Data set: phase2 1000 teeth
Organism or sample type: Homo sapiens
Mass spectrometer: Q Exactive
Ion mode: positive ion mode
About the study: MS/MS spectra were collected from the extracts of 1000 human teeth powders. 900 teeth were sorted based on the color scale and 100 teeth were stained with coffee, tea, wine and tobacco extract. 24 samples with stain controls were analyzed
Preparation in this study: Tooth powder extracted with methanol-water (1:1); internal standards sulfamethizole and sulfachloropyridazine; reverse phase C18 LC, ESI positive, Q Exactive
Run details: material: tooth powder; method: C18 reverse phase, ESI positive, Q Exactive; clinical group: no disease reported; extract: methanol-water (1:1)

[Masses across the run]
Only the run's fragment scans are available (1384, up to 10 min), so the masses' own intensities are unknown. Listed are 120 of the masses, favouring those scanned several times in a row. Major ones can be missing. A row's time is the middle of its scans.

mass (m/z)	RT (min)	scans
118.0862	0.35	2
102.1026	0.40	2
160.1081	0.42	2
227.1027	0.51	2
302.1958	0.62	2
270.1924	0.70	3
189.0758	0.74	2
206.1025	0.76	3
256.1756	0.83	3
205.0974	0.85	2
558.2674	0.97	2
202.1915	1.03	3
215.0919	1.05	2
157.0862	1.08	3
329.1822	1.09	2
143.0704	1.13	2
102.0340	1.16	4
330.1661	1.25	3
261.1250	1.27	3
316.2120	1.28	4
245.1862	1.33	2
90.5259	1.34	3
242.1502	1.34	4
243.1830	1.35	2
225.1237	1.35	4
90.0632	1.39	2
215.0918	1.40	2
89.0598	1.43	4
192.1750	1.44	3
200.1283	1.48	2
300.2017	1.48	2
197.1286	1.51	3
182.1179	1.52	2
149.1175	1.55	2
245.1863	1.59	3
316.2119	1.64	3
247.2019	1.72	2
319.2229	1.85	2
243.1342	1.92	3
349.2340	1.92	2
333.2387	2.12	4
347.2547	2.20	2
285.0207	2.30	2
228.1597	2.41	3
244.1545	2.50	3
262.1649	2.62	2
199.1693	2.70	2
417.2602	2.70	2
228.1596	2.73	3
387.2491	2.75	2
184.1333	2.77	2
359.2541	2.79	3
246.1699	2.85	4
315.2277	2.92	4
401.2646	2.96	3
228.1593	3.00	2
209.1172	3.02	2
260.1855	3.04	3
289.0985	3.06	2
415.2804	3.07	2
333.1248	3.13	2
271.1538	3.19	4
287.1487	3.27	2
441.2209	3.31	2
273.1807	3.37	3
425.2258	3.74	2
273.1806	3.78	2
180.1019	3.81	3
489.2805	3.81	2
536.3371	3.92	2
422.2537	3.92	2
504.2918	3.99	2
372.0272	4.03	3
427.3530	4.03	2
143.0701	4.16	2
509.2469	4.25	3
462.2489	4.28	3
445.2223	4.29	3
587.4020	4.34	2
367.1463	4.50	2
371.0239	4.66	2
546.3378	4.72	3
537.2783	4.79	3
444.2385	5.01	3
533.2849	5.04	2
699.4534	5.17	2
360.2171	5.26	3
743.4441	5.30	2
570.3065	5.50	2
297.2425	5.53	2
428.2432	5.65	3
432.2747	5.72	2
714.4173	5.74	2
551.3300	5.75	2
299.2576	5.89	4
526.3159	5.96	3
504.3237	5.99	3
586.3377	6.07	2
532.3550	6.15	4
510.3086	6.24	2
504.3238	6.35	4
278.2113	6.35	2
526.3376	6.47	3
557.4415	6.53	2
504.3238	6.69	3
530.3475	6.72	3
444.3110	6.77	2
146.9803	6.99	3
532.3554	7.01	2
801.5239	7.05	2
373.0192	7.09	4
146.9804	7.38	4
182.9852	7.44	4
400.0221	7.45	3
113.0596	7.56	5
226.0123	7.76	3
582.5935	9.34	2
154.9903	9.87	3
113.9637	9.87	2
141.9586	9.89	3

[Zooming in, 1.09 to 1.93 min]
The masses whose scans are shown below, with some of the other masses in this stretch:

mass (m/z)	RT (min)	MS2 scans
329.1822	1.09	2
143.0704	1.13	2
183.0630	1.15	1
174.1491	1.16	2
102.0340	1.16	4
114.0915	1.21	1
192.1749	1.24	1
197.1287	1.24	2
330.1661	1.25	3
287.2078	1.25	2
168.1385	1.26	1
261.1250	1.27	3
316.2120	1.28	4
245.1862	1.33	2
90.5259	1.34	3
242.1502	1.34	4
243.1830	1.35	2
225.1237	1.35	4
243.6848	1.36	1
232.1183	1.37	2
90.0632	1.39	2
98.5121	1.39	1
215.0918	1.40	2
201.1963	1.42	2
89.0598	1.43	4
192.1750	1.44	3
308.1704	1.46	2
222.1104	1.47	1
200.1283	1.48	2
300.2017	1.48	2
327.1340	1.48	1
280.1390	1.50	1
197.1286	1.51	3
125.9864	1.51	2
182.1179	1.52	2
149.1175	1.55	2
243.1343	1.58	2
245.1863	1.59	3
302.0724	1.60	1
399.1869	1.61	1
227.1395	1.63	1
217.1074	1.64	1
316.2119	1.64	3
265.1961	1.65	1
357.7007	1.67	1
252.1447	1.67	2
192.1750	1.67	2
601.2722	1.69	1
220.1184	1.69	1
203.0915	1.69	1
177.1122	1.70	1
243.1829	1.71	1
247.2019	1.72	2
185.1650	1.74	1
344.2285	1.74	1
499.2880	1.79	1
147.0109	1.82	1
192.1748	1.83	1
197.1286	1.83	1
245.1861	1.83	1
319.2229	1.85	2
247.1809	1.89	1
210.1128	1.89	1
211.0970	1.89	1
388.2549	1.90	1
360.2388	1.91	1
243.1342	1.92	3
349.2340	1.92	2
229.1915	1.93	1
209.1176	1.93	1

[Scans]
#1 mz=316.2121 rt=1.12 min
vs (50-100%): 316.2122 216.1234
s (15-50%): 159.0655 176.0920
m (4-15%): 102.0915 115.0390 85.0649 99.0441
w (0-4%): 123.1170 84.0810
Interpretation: Tentatively COC(=O)CCC(=O)OCCN1C(C)(C)CC(O)CC1(C)C (C16H29NO5, [M+H]+). (p = 0.66).
Ranked candidates for C16H29NO5 [M+H]+:
  COC(=O)CCC(=O)OCCN1C(C)(C)CC(O)CC1(C)C, p=0.66
  C=C(CC(=O)OC)OOCCN1C(C)(C)CC(O)CC1(C)C, p=0.06
  COC(=O)CCC(=O)OCCN1C(C)(C)CCC(O)C1(C)C, p=0.03
  something else, p=0.25
Peak formulas, by exact mass:
  316.2122 C16H30NO5+ precursor
  216.1234 C10H18NO4+
  176.0920 C7H14NO4+
  159.0655 C7H11O4+
  123.1170 C9H15+
  115.0390 C5H7O3+
  102.0915 C5H12NO+
  99.0441 C5H7O2+
  85.0649 C5H9O+
  84.0810 C5H10N+

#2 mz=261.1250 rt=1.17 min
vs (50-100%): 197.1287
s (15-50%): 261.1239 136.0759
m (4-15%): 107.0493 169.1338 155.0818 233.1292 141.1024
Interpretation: C14H17N2O3+; most likely C14H16N2O3 as [M+H]+. No structure assigned.

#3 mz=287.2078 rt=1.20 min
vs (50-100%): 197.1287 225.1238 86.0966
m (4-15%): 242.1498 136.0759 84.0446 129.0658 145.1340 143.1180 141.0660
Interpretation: Precursor loses C2H7N to 242.1498. By mass alone: 145.1340 C7H17N2O+, 143.1180 C7H15N2O+, 141.0660 C6H9N2O2+, 136.0759 C8H10NO+, 129.0658 C5H9N2O2+, 86.0966 C5H12N+, 84.0446 C4H6NO+. Possible markers: 86.0966 (leucine or isoleucine immonium). Ranked ion formulas (unconfirmed): C13H27N4O3+, score 0.19. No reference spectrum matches.

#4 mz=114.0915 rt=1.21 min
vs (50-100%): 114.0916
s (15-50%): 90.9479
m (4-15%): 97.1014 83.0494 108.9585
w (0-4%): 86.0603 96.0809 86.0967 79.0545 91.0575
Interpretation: Ion formula C6H12NO+; adduct and structure open.

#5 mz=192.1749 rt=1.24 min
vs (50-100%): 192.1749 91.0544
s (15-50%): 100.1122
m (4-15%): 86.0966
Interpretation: [M]+ of C13H22N; a weak lead is Benzyl-triethylammonium, CC[N+](CC)(CC)Cc1ccccc1 or something close to it. (p = 0.68).
Ranked candidates for C13H22N [M]+:
  Benzyl-triethylammonium, CC[N+](CC)(CC)Cc1ccccc1, p=0.47
  something else, p=0.53
Peak formulas, by exact mass:
  192.1749 C13H22N+ precursor
  100.1122 C6H14N+
  91.0544 C7H7+
  86.0966 C5H12N+

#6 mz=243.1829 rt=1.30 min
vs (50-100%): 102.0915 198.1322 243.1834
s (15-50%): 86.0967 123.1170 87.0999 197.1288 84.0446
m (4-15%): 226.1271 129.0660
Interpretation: By mass alone: 129.0660 C5H9N2O2+, 123.1170 C9H15+, 102.0915 C5H12NO+, 86.0967 C5H12N+, 84.0446 C4H6NO+. Possible markers: 86.0967 (leucine or isoleucine immonium), 84.0446 (glutamate or glutamine fragment). Formula: undetermined. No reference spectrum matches.

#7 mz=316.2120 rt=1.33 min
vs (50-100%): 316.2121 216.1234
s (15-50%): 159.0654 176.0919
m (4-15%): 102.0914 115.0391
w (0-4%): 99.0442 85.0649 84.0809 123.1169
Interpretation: Tentatively COC(=O)CCC(=O)OCCN1C(C)(C)CC(O)CC1(C)C (C16H29NO5, [M+H]+). (p = 0.66).
Ranked candidates for C16H29NO5 [M+H]+:
  COC(=O)CCC(=O)OCCN1C(C)(C)CC(O)CC1(C)C, p=0.66
  C=C(CC(=O)OC)OOCCN1C(C)(C)CC(O)CC1(C)C, p=0.06
  COC(=O)CCC(=O)OCCN1C(C)(C)CCC(O)C1(C)C, p=0.03
  something else, p=0.25
Peak formulas, by exact mass:
  316.2121 C16H30NO5+ precursor
  216.1234 C10H18NO4+
  176.0919 C7H14NO4+
  159.0654 C7H11O4+
  123.1169 C9H15+
  115.0391 C5H7O3+
  102.0914 C5H12NO+
  99.0442 C5H7O2+
  85.0649 C5H9O+
  84.0809 C5H10N+

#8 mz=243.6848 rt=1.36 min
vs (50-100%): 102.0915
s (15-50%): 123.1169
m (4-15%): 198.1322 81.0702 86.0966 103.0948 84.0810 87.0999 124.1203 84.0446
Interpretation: Formula: undetermined. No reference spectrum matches.

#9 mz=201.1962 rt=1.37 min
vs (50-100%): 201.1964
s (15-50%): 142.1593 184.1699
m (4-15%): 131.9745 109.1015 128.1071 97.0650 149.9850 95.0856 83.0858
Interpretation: C11H25N2O+; most likely C11H24N2O as [M+H]+. No structure assigned. (p = 0.91).
Peak formulas, by exact mass:
  201.1964 C11H25N2O+ precursor
  184.1699 C11H22NO+
  142.1593 C9H20N+
  128.1071 C7H14NO+
  109.1015 C8H13+
  97.0650 C6H9O+
  95.0856 C7H11+
  83.0858 C6H11+

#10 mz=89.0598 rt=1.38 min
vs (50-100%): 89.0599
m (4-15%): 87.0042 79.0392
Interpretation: Ion formula C4H9O2+; adduct and structure open. This scan alone may not settle the call.

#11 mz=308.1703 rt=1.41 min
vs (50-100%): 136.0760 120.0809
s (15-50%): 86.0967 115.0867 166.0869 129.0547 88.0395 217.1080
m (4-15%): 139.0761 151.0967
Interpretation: Best ion formula, uncertain: C13H26NO7+. This scan alone may not settle the call. (p = 0.74).
Peak formulas, by exact mass:
  217.1080 C10H17O5+
  166.0869 C9H12NO2+
  151.0967 C6H15O4+
  139.0761 C8H11O2+
  136.0760 C8H10NO+
  129.0547 C6H9O3+
  120.0809 C8H10N+
  88.0395 C3H6NO2+
  86.0967 C5H12N+

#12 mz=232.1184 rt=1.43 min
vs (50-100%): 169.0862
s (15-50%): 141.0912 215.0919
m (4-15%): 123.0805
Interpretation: Ion formula C10H18NO5+; adduct and structure open. (p = 1.00).
Peak formulas, by exact mass:
  215.0919 C10H15O5+
  169.0862 C9H13O3+
  141.0912 C8H13O2+
  123.0805 C8H11O+

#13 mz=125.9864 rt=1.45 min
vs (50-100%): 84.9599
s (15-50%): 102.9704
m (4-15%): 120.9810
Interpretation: Probably not a sample metabolite as such: calcium adduct ion, CaC3H4NO2+. (p = 0.65)

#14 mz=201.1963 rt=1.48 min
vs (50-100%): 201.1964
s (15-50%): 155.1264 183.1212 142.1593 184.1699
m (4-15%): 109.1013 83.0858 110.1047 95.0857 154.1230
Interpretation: C11H25N2O+; most likely C11H24N2O as [M+H]+. No structure assigned.

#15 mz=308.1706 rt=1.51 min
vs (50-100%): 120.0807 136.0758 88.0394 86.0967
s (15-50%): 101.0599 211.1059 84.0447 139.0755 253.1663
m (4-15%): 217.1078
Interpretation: Best ion formula, uncertain: C13H26NO7+. This scan alone may not settle the call. (p = 0.77).
Peak formulas, by exact mass:
  217.1078 C10H17O5+
  139.0755 C8H11O2+
  136.0758 C8H10NO+
  120.0807 C8H10N+
  101.0599 C5H9O2+
  88.0394 C3H6NO2+
  86.0967 C5H12N+
  84.0447 C4H6NO+

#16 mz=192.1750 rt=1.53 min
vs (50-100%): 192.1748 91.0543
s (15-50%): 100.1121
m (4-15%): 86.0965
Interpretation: [M]+ of C13H22N; a weak lead is Benzyl-triethylammonium, CC[N+](CC)(CC)Cc1ccccc1 or something close to it. (p = 0.68).
Ranked candidates for C13H22N [M]+:
  Benzyl-triethylammonium, CC[N+](CC)(CC)Cc1ccccc1, p=0.47
  something else, p=0.53
Peak formulas, by exact mass:
  192.1748 C13H22N+ precursor
  100.1121 C6H14N+
  91.0543 C7H7+
  86.0965 C5H12N+

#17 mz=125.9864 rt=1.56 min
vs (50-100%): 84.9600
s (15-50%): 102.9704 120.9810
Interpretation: Probably not a sample metabolite as such: calcium adduct ion, CaC3H4NO2+. (p = 0.65)

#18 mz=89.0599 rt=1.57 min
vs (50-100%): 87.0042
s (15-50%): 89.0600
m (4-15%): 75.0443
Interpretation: Best ion formula, uncertain: C4H9O2+. This scan alone may not settle the call.

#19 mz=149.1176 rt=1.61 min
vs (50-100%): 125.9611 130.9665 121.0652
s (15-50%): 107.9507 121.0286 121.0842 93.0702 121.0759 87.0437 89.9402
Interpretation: Ion formula C7H17O3+; adduct and structure open. This scan alone may not settle the call.

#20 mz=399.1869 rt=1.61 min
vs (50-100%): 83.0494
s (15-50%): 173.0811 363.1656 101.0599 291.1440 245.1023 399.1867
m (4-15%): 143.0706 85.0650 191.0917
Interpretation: Precursor loses 2 H2O to 363.1656. By mass alone: 143.0706 C7H11O3+, 101.0599 C5H9O2+, 85.0650 C5H9O+, 83.0494 C5H7O+. Ranked ion formulas (unconfirmed): C17H27N4O7+, score 0.41. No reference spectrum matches.

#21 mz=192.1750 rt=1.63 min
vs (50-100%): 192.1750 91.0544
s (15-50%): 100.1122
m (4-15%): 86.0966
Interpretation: [M]+ of C13H22N; a weak lead is Benzyl-triethylammonium, CC[N+](CC)(CC)Cc1ccccc1 or something close to it. (p = 0.68). Class: Benzene and substituted derivatives.
Ranked candidates for C13H22N [M]+:
  Benzyl-triethylammonium, CC[N+](CC)(CC)Cc1ccccc1, p=0.47
  something else, p=0.53
Peak formulas, by exact mass:
  192.1750 C13H22N+ precursor
  100.1122 C6H14N+
  91.0544 C7H7+
  86.0966 C5H12N+

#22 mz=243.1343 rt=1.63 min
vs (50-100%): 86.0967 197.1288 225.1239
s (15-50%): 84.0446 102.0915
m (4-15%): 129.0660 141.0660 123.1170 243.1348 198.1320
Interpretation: C11H19N2O4+; most likely C11H18N2O4 as [M+H]+. No structure assigned. (p = 0.83).
Ranked candidates for C11H18N2O4 [M+H]+:
  3-(5-butan-2-yl-3,6-dioxopiperazin-2-yl)propanoic acid, CCC(C)C1NC(=O)C(CCC(=O)O)NC1=O, p=0.07
  PyroglutamylIsoleucine, CCC(C)C(NC(=O)C1CCC(=O)N1)C(=O)O, p=0.06
  Pyroglutamylleucine, CC(C)CC(NC(=O)C1CCC(=O)N1)C(=O)O, p=0.05
  something else, p=0.82
Peak formulas, by exact mass:
  243.1348 C11H19N2O4+ precursor
  225.1239 C11H17N2O3+
  197.1288 C10H17N2O2+
  141.0660 C6H9N2O2+
  129.0660 C5H9N2O2+
  123.1170 C9H15+
  102.0915 C5H12NO+
  86.0967 C5H12N+
  84.0446 C4H6NO+

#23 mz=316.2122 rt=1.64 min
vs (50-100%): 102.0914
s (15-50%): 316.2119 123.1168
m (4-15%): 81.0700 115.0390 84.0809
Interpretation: C16H30NO5+; most likely C16H29NO5 as [M+H]+. No structure assigned. (p = 0.91).
Ranked candidates for C16H29NO5 [M+H]+:
  COC(=O)CCC(=O)OCCN1C(C)(C)CC(O)CC1(C)C, p=0.11
  CC1(C)CC(OC(=O)CCCC(=O)O)CC(C)(C)N1CCO (in silico), p=0.03
  COC(=O)CCC(=O)OC1CC(C)(C)N(CCO)C(C)(C)C1 (in silico), p=0.03
  something else, p=0.83
Peak formulas, by exact mass:
  316.2119 C16H30NO5+ precursor
  123.1168 C9H15+
  115.0390 C5H7O3+
  102.0914 C5H12NO+
  84.0809 C5H10N+
  81.0700 C6H9+

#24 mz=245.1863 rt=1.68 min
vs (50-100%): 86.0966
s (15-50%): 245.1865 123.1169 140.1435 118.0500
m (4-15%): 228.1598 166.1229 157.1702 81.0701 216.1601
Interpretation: C12H25N2O3+; most likely C12H24N2O3 as [M+H]+. No structure assigned. (p = 0.90). Class: Carboxylic acids and derivatives.
Ranked candidates for C12H24N2O3 [M+H]+:
  Leucylleucine, CC(C)CC(N)C(=O)NC(CC(C)C)C(=O)O, p=0.16
  2-(6-aminohexanoylamino)-4-methylpentanoic acid, CC(C)CC(NC(=O)CCCCCN)C(=O)O, p=0.06
  H-Leu-Ile-OH, CCC(C)C(NC(=O)C(N)CC(C)C)C(=O)O, p=0.05
  H-Ile-Leu-OH, CCC(C)C(N)C(=O)NC(CC(C)C)C(=O)O, p=0.03
  Isoleucylisoleucine, CCC(C)C(N)C(=O)NC(C(=O)O)C(C)CC, p=0.03
  something else, p=0.67
Peak formulas, by exact mass:
  245.1865 C12H25N2O3+ precursor
  228.1598 C12H22NO3+
  216.1601 C11H22NO3+
  166.1229 C10H16NO+
  157.1702 C9H21N2+
  140.1435 C9H18N+
  123.1169 C9H15+
  118.0500 C4H8NO3+
  86.0966 C5H12N+
  81.0701 C6H9+

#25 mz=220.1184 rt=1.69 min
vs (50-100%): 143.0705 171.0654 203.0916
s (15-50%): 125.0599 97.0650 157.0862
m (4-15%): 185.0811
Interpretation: C9H18NO5+; most likely C9H14O5 as [M+NH4]+. No structure assigned. (p = 0.99).
Peak formulas, by exact mass:
  203.0916 C9H15O5+
  185.0811 C9H13O4+
  171.0654 C8H11O4+
  157.0862 C8H13O3+
  143.0705 C7H11O3+
  125.0599 C7H9O2+
  97.0650 C6H9O+

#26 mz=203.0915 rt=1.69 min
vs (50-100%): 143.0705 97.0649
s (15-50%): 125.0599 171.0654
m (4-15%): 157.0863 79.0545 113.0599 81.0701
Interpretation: Elutes with scan 25, and together they fit one molecule, C9H14O5, as [M+NH4]+ there and [M+H]+ here. That would make the ion C9H15O5+.
Peak formulas, by exact mass:
  171.0654 C8H11O4+
  157.0863 C8H13O3+
  143.0705 C7H11O3+
  125.0599 C7H9O2+
  113.0599 C6H9O2+
  97.0649 C6H9O+
  81.0701 C6H9+
  79.0545 C6H7+

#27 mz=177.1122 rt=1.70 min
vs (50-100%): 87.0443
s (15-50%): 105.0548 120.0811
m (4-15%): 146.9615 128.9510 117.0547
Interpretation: Ranked ion formulas (unconfirmed): C8H17O4+, score 0.94. If right, neutral C8H16O4, [M+H]+. Assuming C8H17O4+: fragment formulas: 117.0547 C5H9O3+, 105.0548 C4H9O3+, 87.0443 C4H7O2+. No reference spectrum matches.

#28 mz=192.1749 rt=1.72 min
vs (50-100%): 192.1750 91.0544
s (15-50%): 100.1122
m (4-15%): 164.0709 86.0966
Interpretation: [M]+ of C13H22N; a weak lead is Benzyl-triethylammonium, CC[N+](CC)(CC)Cc1ccccc1 or something close to it. (p = 0.68).
Ranked candidates for C13H22N [M]+:
  Benzyl-triethylammonium, CC[N+](CC)(CC)Cc1ccccc1, p=0.47
  something else, p=0.53
Peak formulas, by exact mass:
  192.1750 C13H22N+ precursor
  100.1122 C6H14N+
  91.0544 C7H7+
  86.0966 C5H12N+

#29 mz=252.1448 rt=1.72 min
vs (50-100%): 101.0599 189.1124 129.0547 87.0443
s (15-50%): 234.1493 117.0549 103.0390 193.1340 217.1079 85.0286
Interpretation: C10H22NO6+; most likely C10H18O6 as [M+NH4]+. No structure assigned. (p = 0.93).
Peak formulas, by exact mass:
  217.1079 C10H17O5+
  189.1124 C9H17O4+
  129.0547 C6H9O3+
  117.0549 C5H9O3+
  103.0390 C4H7O3+
  101.0599 C5H9O2+
  87.0443 C4H7O2+
  85.0286 C4H5O2+

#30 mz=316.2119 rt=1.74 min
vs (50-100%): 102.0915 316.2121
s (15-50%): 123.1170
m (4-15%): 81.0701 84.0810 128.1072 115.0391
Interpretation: C16H30NO5+; most likely C16H29NO5 as [M+H]+. No structure assigned. (p = 0.91). Class: Fatty Acyls.
Ranked candidates for C16H29NO5 [M+H]+:
  COC(=O)CCC(=O)OCCN1C(C)(C)CC(O)CC1(C)C, p=0.11
  CC1(C)CC(OC(=O)CCCC(=O)O)CC(C)(C)N1CCO (in silico), p=0.03
  COC(=O)CCC(=O)OC1CC(C)(C)N(CCO)C(C)(C)C1 (in silico), p=0.03
  something else, p=0.83
Peak formulas, by exact mass:
  316.2121 C16H30NO5+ precursor
  128.1072 C7H14NO+
  123.1170 C9H15+
  115.0391 C5H7O3+
  102.0915 C5H12NO+
  84.0810 C5H10N+
  81.0701 C6H9+

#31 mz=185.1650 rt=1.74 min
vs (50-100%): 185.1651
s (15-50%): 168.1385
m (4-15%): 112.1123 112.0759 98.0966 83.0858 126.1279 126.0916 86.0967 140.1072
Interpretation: Ion formula C10H21N2O+; adduct and structure open. (p = 0.99).
Peak formulas, by exact mass:
  185.1651 C10H21N2O+ precursor
  168.1385 C10H18NO+
  140.1072 C8H14NO+
  126.1279 C8H16N+
  126.0916 C7H12NO+
  112.1123 C7H14N+
  112.0759 C6H10NO+
  98.0966 C6H12N+
  86.0967 C5H12N+
  83.0858 C6H11+

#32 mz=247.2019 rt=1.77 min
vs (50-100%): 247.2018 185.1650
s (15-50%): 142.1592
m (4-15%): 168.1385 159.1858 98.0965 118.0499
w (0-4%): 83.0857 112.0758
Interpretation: C12H27N2O3+; most likely C12H26N2O3 as [M+H]+. No structure assigned. (p = 0.86).
Ranked candidates for C12H26N2O3 [M+H]+:
  NCCCCCCCCCNC(=O)OCCO (in silico), p=0.13
  something else, p=0.87
Peak formulas, by exact mass:
  247.2018 C12H27N2O3+ precursor
  185.1650 C10H21N2O+
  168.1385 C10H18NO+
  159.1858 C9H23N2+
  142.1592 C9H20N+
  118.0499 C4H8NO3+
  112.0758 C6H10NO+
  98.0965 C6H12N+
  83.0857 C6H11+

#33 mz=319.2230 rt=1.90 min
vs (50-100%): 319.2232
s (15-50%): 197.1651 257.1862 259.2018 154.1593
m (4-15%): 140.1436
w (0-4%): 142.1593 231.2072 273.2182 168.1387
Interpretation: C15H31N2O5+; most likely C15H30N2O5 as [M+H]+. No structure assigned. (p = 0.92).
Peak formulas, by exact mass:
  319.2232 C15H31N2O5+ precursor
  273.2182 C14H29N2O3+
  259.2018 C13H27N2O3+
  257.1862 C13H25N2O3+
  231.2072 C12H27N2O2+
  197.1651 C11H21N2O+
  168.1387 C10H18NO+
  154.1593 C10H20N+
  142.1593 C9H20N+
  140.1436 C9H18N+

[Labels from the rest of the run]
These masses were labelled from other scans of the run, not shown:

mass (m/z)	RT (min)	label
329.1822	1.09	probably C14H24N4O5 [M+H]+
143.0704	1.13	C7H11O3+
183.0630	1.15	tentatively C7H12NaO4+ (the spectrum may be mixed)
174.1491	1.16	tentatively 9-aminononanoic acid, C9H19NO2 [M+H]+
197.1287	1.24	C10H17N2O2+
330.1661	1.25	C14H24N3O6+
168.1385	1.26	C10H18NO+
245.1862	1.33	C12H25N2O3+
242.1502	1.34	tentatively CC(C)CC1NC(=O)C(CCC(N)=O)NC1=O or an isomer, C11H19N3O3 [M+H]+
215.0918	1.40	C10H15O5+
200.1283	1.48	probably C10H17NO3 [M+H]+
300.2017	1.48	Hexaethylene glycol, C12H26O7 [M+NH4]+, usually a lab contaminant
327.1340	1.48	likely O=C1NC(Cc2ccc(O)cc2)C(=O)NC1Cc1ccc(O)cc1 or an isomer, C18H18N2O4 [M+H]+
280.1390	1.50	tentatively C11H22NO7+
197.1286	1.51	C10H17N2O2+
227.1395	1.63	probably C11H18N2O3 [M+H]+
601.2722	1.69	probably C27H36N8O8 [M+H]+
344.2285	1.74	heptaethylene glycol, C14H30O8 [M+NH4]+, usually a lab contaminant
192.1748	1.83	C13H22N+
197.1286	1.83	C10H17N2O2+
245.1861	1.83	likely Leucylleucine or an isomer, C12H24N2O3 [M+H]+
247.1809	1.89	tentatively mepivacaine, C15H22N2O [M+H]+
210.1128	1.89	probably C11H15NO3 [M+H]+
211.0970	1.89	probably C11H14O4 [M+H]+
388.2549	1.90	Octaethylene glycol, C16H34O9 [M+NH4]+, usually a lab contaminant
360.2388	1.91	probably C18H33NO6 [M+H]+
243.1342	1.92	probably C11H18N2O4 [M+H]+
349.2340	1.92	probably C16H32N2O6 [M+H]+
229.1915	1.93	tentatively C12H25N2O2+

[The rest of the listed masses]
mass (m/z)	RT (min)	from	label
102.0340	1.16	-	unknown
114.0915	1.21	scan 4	probably C6H12NO+
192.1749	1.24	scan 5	tentatively Benzyl-triethylammonium or an isomer, C13H22N [M]+, usually a lab contaminant
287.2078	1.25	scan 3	unknown
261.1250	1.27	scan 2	probably C14H16N2O3 [M+H]+
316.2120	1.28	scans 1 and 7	tentatively COC(=O)CCC(=O)OCCN1C(C)(C)CC(O)CC1(C)C, C16H29NO5 [M+H]+, usually a lab contaminant
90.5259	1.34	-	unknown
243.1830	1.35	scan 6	unknown
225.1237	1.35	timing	probably [M+H-NH3]+ of the molecule that gives 242.1502 (tentatively CC(C)CC1NC(=O)C(CCC(N)=O)NC1=O or an isomer)
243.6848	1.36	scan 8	unknown
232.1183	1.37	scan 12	C10H18NO5+
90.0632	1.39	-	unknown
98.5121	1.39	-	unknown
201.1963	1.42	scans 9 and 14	probably C11H24N2O [M+H]+
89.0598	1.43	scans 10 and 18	probably C4H9O2+
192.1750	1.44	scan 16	tentatively Benzyl-triethylammonium or an isomer, C13H22N [M]+, usually a lab contaminant
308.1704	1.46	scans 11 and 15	tentatively C13H26NO7+
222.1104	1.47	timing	probably [M+Na]+ of the molecule that gives 200.1283 (C10H17NO3)
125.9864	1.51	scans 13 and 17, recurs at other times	probably a calcium adduct ion (perhaps background, or a peak's tail)
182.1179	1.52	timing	probably [M+H-H2O]+ of the molecule that gives 200.1283 (C10H17NO3)
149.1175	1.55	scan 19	probably C7H17O3+
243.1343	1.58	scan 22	probably C11H18N2O4 [M+H]+
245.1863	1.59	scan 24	probably C12H24N2O3 [M+H]+
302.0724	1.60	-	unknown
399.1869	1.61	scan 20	unknown
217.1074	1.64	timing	probably [M+H-H2O]+ of the molecule that gives 252.1447 (C10H18O6)
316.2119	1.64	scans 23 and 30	probably C16H29NO5 [M+H]+
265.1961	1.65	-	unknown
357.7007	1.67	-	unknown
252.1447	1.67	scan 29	probably C10H18O6 [M+NH4]+
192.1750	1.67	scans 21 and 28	tentatively Benzyl-triethylammonium or an isomer, C13H22N [M]+, usually a lab contaminant
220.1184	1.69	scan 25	probably C9H14O5 [M+NH4]+
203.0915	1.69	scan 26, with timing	probably [M+H]+ of the molecule that gives 220.1184 (C9H14O5)
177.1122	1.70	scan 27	unknown
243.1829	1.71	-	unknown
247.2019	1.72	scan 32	probably C12H26N2O3 [M+H]+
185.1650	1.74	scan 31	C10H21N2O+
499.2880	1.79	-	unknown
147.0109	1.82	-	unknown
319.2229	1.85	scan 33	probably C15H30N2O5 [M+H]+
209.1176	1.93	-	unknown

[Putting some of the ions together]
- At 1.34 min, 2 masses probably come from one molecule, tentatively CC(C)CC1NC(=O)C(CCC(N)=O)NC1=O or an isomer (C11H19N3O3): 242.1502 [M+H]+ and 225.1237 [M+H-NH3]+.
- At 1.48 min, 3 masses probably come from one molecule, C10H17NO3: 200.1283 [M+H]+, 222.1104 [M+Na]+ and 182.1179 [M+H-H2O]+.
- At 1.67 min, 2 masses probably come from one molecule, C10H18O6: 252.1447 [M+NH4]+ and 217.1074 [M+H-H2O]+.
- At 1.69 min, 2 masses probably come from one molecule, C9H14O5: 220.1184 [M+NH4]+ and 203.0915 [M+H]+.